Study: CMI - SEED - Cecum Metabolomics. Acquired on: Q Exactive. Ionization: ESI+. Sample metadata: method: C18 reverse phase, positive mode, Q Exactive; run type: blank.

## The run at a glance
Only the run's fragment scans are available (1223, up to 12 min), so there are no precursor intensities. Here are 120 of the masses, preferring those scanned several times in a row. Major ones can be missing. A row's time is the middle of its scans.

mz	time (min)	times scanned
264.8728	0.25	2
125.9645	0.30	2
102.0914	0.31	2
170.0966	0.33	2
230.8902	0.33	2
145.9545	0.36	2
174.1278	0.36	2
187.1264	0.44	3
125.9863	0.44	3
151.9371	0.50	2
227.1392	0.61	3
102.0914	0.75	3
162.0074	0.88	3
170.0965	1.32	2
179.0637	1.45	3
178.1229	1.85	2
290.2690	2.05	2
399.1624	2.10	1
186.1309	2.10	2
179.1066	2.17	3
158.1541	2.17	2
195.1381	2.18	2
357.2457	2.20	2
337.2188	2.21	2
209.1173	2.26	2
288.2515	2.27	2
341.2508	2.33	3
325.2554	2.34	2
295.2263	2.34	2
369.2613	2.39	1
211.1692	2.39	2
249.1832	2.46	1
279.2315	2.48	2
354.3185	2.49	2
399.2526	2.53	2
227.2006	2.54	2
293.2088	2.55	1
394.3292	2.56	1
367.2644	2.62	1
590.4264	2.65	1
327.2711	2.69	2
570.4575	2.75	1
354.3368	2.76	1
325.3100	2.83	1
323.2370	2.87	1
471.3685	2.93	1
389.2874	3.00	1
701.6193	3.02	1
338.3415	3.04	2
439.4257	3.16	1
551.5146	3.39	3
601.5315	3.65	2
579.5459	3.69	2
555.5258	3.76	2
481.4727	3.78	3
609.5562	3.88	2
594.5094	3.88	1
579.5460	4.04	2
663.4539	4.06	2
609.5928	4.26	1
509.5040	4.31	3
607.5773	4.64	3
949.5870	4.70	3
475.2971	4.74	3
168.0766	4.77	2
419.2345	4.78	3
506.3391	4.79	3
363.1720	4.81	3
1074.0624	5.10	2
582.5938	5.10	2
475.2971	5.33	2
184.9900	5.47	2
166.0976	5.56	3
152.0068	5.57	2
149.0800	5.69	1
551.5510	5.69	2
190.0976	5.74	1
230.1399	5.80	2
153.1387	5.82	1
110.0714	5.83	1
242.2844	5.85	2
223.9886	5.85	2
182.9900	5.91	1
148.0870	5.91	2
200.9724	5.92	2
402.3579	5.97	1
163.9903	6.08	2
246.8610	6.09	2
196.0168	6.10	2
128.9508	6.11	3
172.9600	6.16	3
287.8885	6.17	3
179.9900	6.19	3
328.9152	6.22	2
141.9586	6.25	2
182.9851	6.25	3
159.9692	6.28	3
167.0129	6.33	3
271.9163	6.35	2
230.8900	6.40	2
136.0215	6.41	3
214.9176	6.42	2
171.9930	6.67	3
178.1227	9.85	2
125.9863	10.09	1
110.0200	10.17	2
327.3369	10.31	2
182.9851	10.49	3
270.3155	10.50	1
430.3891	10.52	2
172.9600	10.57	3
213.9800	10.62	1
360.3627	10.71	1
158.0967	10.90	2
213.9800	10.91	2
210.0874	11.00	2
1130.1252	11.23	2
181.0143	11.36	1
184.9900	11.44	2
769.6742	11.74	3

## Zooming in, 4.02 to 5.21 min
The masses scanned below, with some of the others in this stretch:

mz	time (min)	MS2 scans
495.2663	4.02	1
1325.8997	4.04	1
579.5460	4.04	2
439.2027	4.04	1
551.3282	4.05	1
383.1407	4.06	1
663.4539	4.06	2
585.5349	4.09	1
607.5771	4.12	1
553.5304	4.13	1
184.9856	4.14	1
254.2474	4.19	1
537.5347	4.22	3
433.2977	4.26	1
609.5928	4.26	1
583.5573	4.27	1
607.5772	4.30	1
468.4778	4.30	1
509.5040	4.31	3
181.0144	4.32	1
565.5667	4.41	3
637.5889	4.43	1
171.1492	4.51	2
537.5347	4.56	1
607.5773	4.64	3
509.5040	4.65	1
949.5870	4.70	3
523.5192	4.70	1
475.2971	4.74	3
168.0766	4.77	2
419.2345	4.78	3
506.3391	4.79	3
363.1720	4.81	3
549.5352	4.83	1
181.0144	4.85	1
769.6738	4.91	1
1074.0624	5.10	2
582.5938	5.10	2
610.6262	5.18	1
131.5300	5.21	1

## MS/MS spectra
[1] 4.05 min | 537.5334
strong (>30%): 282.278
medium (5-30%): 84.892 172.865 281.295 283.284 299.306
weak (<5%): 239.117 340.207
Likely formula C34H68N2O2 ([M+H]+, ion C34H69N2O2+). Estimated probability 0.99. Class: Fatty Acyls.
Assigned peaks: 281.295 C18H37N2+; 282.278 C18H36NO+; 299.306 C18H39N2O+
Ranked candidates for C34H68N2O2 [M+H]+: N-[2-(hexadecanoylamino)ethyl]hexadecanamide, CCCCCCCCCCCCCCCC(=O)NCCNC(=O)CCCCCCCCCCCCCCC 0.58; none of these 0.42

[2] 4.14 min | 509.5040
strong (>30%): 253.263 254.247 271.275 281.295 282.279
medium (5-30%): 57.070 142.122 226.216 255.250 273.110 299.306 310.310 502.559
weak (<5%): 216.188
[M+H]+ of C32H64N2O2; a weak lead is N-[2-(tetradecanoylamino)ethyl]hexadecanamide, CCCCCCCCCCCCCCCC(=O)NCCNC(=O)CCCCCCCCCCCCC or something close to it. Estimated probability 0.51. Class: Fatty Acyls.
Assigned peaks: 57.070 C4H9+; 142.122 C8H16NO+; 226.216 C14H28NO+; 253.263 C16H33N2+; 254.247 C16H32NO+; 271.275 C16H35N2O+; 281.295 C18H37N2+; 282.279 C18H36NO+; 299.306 C18H39N2O+; 310.310 C20H40NO+
Ranked candidates for C32H64N2O2 [M+H]+: N-[2-(tetradecanoylamino)ethyl]hexadecanamide, CCCCCCCCCCCCCCCC(=O)NCCNC(=O)CCCCCCCCCCCCC 0.41; none of these 0.59

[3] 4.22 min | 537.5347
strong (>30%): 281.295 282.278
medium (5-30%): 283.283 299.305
Likely formula C34H68N2O2 ([M+H]+, ion C34H69N2O2+). Estimated probability 0.99. Class: Fatty Acyls.
Assigned peaks: 281.295 C18H37N2+; 282.278 C18H36NO+; 299.305 C18H39N2O+
Ranked candidates for C34H68N2O2 [M+H]+: N-[2-(hexadecanoylamino)ethyl]hexadecanamide, CCCCCCCCCCCCCCCC(=O)NCCNC(=O)CCCCCCCCCCCCCCC 0.58; none of these 0.42

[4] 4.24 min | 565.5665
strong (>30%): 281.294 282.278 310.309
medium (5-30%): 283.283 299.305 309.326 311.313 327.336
Likely formula C36H72N2O2 ([M+H]+, ion C36H73N2O2+). Estimated probability 0.99. Class: Fatty Acyls.
Assigned peaks: 281.294 C18H37N2+; 282.278 C18H36NO+; 299.305 C18H39N2O+; 309.326 C20H41N2+; 310.309 C20H40NO+; 327.336 C20H43N2O+
Ranked candidates for C36H72N2O2 [M+H]+: N-[2-(hexadecanoylamino)ethyl]octadecanamide, CCCCCCCCCCCCCCCCCC(=O)NCCNC(=O)CCCCCCCCCCCCCCC 0.57; none of these 0.43

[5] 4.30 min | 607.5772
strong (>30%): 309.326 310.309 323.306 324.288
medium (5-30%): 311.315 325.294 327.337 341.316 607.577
Likely formula C38H74N2O3 ([M+H]+, ion C38H75N2O3+). Estimated probability 0.91. Class: Fatty Acyls.
Assigned peaks: 309.326 C20H41N2+; 310.309 C20H40NO+; 323.306 C20H39N2O+; 324.288 C20H38NO2+; 327.337 C20H43N2O+; 341.316 C20H41N2O2+; 607.577 C38H75N2O3+ precursor

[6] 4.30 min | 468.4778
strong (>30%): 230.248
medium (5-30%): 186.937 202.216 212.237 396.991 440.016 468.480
Likely formula C30H61NO2 ([M+H]+, ion C30H62NO2+). Estimated probability 0.90. Class: Fatty Acyls.
Assigned peaks: 202.216 C12H28NO+; 212.237 C14H30N+; 230.248 C14H32NO+; 468.480 C30H62NO2+ precursor

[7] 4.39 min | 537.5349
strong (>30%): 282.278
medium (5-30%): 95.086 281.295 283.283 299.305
Likely formula C34H68N2O2 ([M+H]+, ion C34H69N2O2+). Estimated probability 0.99. Class: Fatty Acyls.
Assigned peaks: 95.086 C7H11+; 281.295 C18H37N2+; 282.278 C18H36NO+; 299.305 C18H39N2O+
Ranked candidates for C34H68N2O2 [M+H]+: N-[2-(hexadecanoylamino)ethyl]hexadecanamide, CCCCCCCCCCCCCCCC(=O)NCCNC(=O)CCCCCCCCCCCCCCC 0.58; none of these 0.42

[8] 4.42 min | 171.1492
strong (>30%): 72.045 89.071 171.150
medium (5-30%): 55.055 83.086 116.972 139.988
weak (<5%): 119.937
Likely formula C9H18N2O ([M+H]+, ion C9H19N2O+). Estimated probability 0.96.
Assigned peaks: 55.055 C4H7+; 72.045 C3H6NO+ (C6H13N lost); 83.086 C6H11+ (C3H8N2O lost); 89.071 C3H9N2O+ (C6H10 lost); 171.150 C9H19N2O+ precursor
Ranked candidates for C9H18N2O [M+H]+: 3-Cyclohexyl-1,1-dimethylurea, CN(C)C(=O)NC1CCCCC1 0.41; none of these 0.59

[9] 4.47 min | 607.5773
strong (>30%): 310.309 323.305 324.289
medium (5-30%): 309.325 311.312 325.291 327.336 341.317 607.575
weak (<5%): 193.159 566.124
Likely formula C38H74N2O3 ([M+H]+, ion C38H75N2O3+). Estimated probability 0.91. Class: Fatty Acyls.
Assigned peaks: 193.159 C13H21O+; 309.325 C20H41N2+; 310.309 C20H40NO+; 323.305 C20H39N2O+; 324.289 C20H38NO2+; 327.336 C20H43N2O+; 341.317 C20H41N2O2+; 607.575 C38H75N2O3+ precursor

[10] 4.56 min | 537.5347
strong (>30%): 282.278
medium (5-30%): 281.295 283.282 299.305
Likely formula C34H68N2O2 ([M+H]+, ion C34H69N2O2+). Estimated probability 1.00. Class: Fatty Acyls.
Assigned peaks: 281.295 C18H37N2+; 282.278 C18H36NO+; 299.305 C18H39N2O+
Ranked candidates for C34H68N2O2 [M+H]+: N-[2-(hexadecanoylamino)ethyl]hexadecanamide, CCCCCCCCCCCCCCCC(=O)NCCNC(=O)CCCCCCCCCCCCCCC 0.58; none of these 0.42

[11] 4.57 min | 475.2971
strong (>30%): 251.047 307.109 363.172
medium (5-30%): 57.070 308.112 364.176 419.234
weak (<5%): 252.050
Likely formula C28H43O4P ([M+H]+, ion C28H44O4P+). Estimated probability 0.90. Class: Organic phosphoric acids and derivatives.
Assigned peaks: 57.070 C4H9+; 251.047 C12H12O4P+; 307.109 C16H20O4P+; 363.172 C20H28O4P+; 419.234 C24H36O4P+ (C4H8 lost)

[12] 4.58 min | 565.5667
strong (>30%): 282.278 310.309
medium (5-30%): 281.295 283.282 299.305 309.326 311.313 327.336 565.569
Likely formula C36H72N2O2 ([M+H]+, ion C36H73N2O2+). Estimated probability 0.99. Class: Fatty Acyls.
Assigned peaks: 281.295 C18H37N2+; 282.278 C18H36NO+; 299.305 C18H39N2O+; 309.326 C20H41N2+; 327.336 C20H43N2O+; 565.569 C36H73N2O2+ precursor
Ranked candidates for C36H72N2O2 [M+H]+: N-[2-(hexadecanoylamino)ethyl]octadecanamide, CCCCCCCCCCCCCCCCCC(=O)NCCNC(=O)CCCCCCCCCCCCCCC 0.57; none of these 0.43

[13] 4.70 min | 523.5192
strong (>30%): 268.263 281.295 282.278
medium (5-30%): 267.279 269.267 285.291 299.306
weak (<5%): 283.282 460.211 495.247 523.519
Likely formula C33H66N2O2 ([M+H]+, ion C33H67N2O2+). Estimated probability 0.98. Class: Fatty Acyls.
Assigned peaks: 267.279 C17H35N2+; 268.263 C17H34NO+; 281.295 C18H37N2+; 282.278 C18H36NO+; 285.291 C17H37N2O+; 299.306 C18H39N2O+; 523.519 C33H67N2O2+ precursor
Ranked candidates for C33H66N2O2 [M+H]+: N-[(hexadecanoylamino)methyl]hexadecanamide, CCCCCCCCCCCCCCCC(=O)NCNC(=O)CCCCCCCCCCCCCCC 0.11; CCCCCCCCCCCCCCCC(=O)NCCNC(=O)CCCCCCCCCCCCCC (in silico) 0.07; N-[3-(pentadecanoylamino)propyl]pentadecanamide, CCCCCCCCCCCCCCC(=O)NCCCNC(=O)CCCCCCCCCCCCCC 0.04; none of these 0.78

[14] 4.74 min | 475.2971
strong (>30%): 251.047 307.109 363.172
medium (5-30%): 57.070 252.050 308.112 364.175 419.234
Likely formula C28H43O4P ([M+H]+, ion C28H44O4P+). Estimated probability 0.90. Class: Organic phosphoric acids and derivatives.
Assigned peaks: 57.070 C4H9+; 251.047 C12H12O4P+; 307.109 C16H20O4P+; 363.172 C20H28O4P+; 419.234 C24H36O4P+ (C4H8 lost)

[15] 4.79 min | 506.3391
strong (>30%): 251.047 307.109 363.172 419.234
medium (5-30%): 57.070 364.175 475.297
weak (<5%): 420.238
Losses from the precursor: CH5N to 475.297. Tentative formulas, best first: C29H49NO4P+, score 0.81. Top candidate: [M+H]+ of C29H48NO4P. Assuming C29H49NO4P+: assigned product ions: 475.297 C28H44O4P+, 419.234 C24H36O4P+, 363.172 C20H28O4P+, 307.109 C16H20O4P+, 251.047 C12H12O4P+, 57.070 C4H9+.

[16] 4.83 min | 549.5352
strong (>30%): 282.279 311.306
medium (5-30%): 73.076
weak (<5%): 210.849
Best ion formula, uncertain: C35H69N2O2+. Estimated probability 0.83.
Assigned peaks: 73.076 C3H9N2+; 282.279 C18H36NO+; 311.306 C19H39N2O+
Ranked candidates for C35H68N2O2 [M+H]+: 1-(3-hexadecanoylimidazolidin-1-yl)hexadecan-1-one, CCCCCCCCCCCCCCCC(=O)N1CCN(C(=O)CCCCCCCCCCCCCCC)C1 0.13; none of these 0.87

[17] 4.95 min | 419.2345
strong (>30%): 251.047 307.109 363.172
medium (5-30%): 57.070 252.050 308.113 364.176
[M+H]+ of C24H35O4P; a weak lead is CC(C)(C)c1ccc(OP(=O)(O)Oc2ccccc2C(C)(C)C)c(C(C)(C)C)c1 or something close to it. Estimated probability 0.51. Class: Organic phosphoric acids and derivatives.
Assigned peaks: 57.070 C4H9+; 251.047 C12H12O4P+; 307.109 C16H20O4P+; 363.172 C20H28O4P+ (C4H8 lost)
Ranked candidates for C24H35O4P [M+H]+: CC(C)(C)c1ccc(OP(=O)(O)Oc2ccccc2C(C)(C)C)c(C(C)(C)C)c1 0.22; CC(C)(C)c1ccc(OP(=O)(O)Oc2ccc(C(C)(C)C)cc2C(C)(C)C)cc1 (in silico) 0.05; none of these 0.73

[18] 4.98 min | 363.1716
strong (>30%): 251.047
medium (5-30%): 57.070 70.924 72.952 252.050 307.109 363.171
Likely formula C20H27O4P ([M+H]+, ion C20H28O4P+). Estimated probability 0.96. Class: Organic phosphoric acids and derivatives.
Assigned peaks: 57.070 C4H9+; 251.047 C12H12O4P+; 307.109 C16H20O4P+ (C4H8 lost); 363.171 C20H28O4P+ precursor
Ranked candidates for C20H27O4P [M+H]+: bis(4-tert-butylphenyl) hydrogen phosphate, CC(C)(C)c1ccc(OP(=O)(O)Oc2ccc(C(C)(C)C)cc2)cc1 0.46; bis(2-tert-butylphenyl) hydrogen phosphate, CC(C)(C)c1ccccc1OP(=O)(O)Oc1ccccc1C(C)(C)C 0.05; none of these 0.49

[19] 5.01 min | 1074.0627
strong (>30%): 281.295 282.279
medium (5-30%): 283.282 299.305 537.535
Best ion formula, uncertain: C68H137N4O4+. Estimated probability 0.84.
Assigned peaks: 281.295 C18H37N2+; 282.279 C18H36NO+; 299.305 C18H39N2O+

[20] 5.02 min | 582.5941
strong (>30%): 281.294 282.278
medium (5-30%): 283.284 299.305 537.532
Best ion formula, uncertain: C36H76N3O2+. Another ion of the same compound would help confirm this. Estimated probability 0.88.
Assigned peaks: 282.278 C18H36NO+; 299.305 C18H39N2O+

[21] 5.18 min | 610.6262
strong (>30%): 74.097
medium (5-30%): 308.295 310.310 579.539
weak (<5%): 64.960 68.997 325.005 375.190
Low-mass fragments fit 74.097 C4H12N+. Tentative formulas, best first: C43H80N+, score 0.13.

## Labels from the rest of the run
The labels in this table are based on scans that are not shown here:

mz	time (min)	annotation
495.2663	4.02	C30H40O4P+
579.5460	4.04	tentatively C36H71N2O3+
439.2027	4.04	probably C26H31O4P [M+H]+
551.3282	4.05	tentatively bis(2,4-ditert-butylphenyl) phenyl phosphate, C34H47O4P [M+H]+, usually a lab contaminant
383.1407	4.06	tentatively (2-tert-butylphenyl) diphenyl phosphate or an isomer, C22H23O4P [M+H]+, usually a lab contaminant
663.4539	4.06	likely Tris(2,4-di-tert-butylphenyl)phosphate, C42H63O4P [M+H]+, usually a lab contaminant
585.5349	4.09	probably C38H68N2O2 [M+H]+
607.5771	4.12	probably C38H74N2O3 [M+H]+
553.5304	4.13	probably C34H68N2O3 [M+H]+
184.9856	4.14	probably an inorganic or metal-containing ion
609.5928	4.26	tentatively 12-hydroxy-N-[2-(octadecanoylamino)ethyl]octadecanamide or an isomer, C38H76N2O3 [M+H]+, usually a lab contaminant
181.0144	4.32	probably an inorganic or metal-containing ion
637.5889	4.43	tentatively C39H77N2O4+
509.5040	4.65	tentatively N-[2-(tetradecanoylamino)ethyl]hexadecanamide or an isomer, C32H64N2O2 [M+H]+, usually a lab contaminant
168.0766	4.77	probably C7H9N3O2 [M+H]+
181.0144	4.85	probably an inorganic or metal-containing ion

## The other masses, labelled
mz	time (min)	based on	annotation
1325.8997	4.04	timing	probably [2M+H]+ of the molecule that gives 663.4539 (likely Tris(2,4-di-tert-butylphenyl)phosphate), usually a lab contaminant
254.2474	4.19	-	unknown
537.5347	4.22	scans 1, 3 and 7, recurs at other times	probably C34H68N2O2 [M+H]+ (perhaps background, or a peak's tail)
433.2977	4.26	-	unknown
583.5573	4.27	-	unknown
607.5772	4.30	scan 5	probably C38H74N2O3 [M+H]+
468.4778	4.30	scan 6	probably C30H61NO2 [M+H]+
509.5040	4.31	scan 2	tentatively N-[2-(tetradecanoylamino)ethyl]hexadecanamide or an isomer, C32H64N2O2 [M+H]+, usually a lab contaminant
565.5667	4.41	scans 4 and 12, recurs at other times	probably C36H72N2O2 [M+H]+ (perhaps background, or a peak's tail)
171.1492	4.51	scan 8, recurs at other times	probably C9H18N2O [M+H]+ (perhaps background, or a peak's tail)
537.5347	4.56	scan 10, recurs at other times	probably C34H68N2O2 [M+H]+ (perhaps background, or a peak's tail)
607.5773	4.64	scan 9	probably C38H74N2O3 [M+H]+
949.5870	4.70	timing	probably [2M+H]+ of the molecule that gives 475.2971 (C28H43O4P)
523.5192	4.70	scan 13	probably C33H66N2O2 [M+H]+
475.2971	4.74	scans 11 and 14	probably C28H43O4P [M+H]+
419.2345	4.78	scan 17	tentatively CC(C)(C)c1ccc(OP(=O)(O)Oc2ccccc2C(C)(C)C)c(C(C)(C)C)c1 or an isomer, C24H35O4P [M+H]+, usually a lab contaminant
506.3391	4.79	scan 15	unknown
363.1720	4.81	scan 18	probably C20H27O4P [M+H]+
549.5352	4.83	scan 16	tentatively C35H69N2O2+
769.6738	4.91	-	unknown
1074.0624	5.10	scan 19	tentatively C68H137N4O4+
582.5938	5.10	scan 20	tentatively C36H76N3O2+
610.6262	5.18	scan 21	unknown
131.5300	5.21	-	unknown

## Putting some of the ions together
- At 4.06 min, 2 masses probably come from one molecule, likely Tris(2,4-di-tert-butylphenyl)phosphate (C42H63O4P), usually a lab contaminant: 663.4539 [M+H]+ and 1325.8997 [2M+H]+.
- At 4.74 min, 2 masses probably come from one molecule, C28H43O4P: 475.2971 [M+H]+ and 949.5870 [2M+H]+.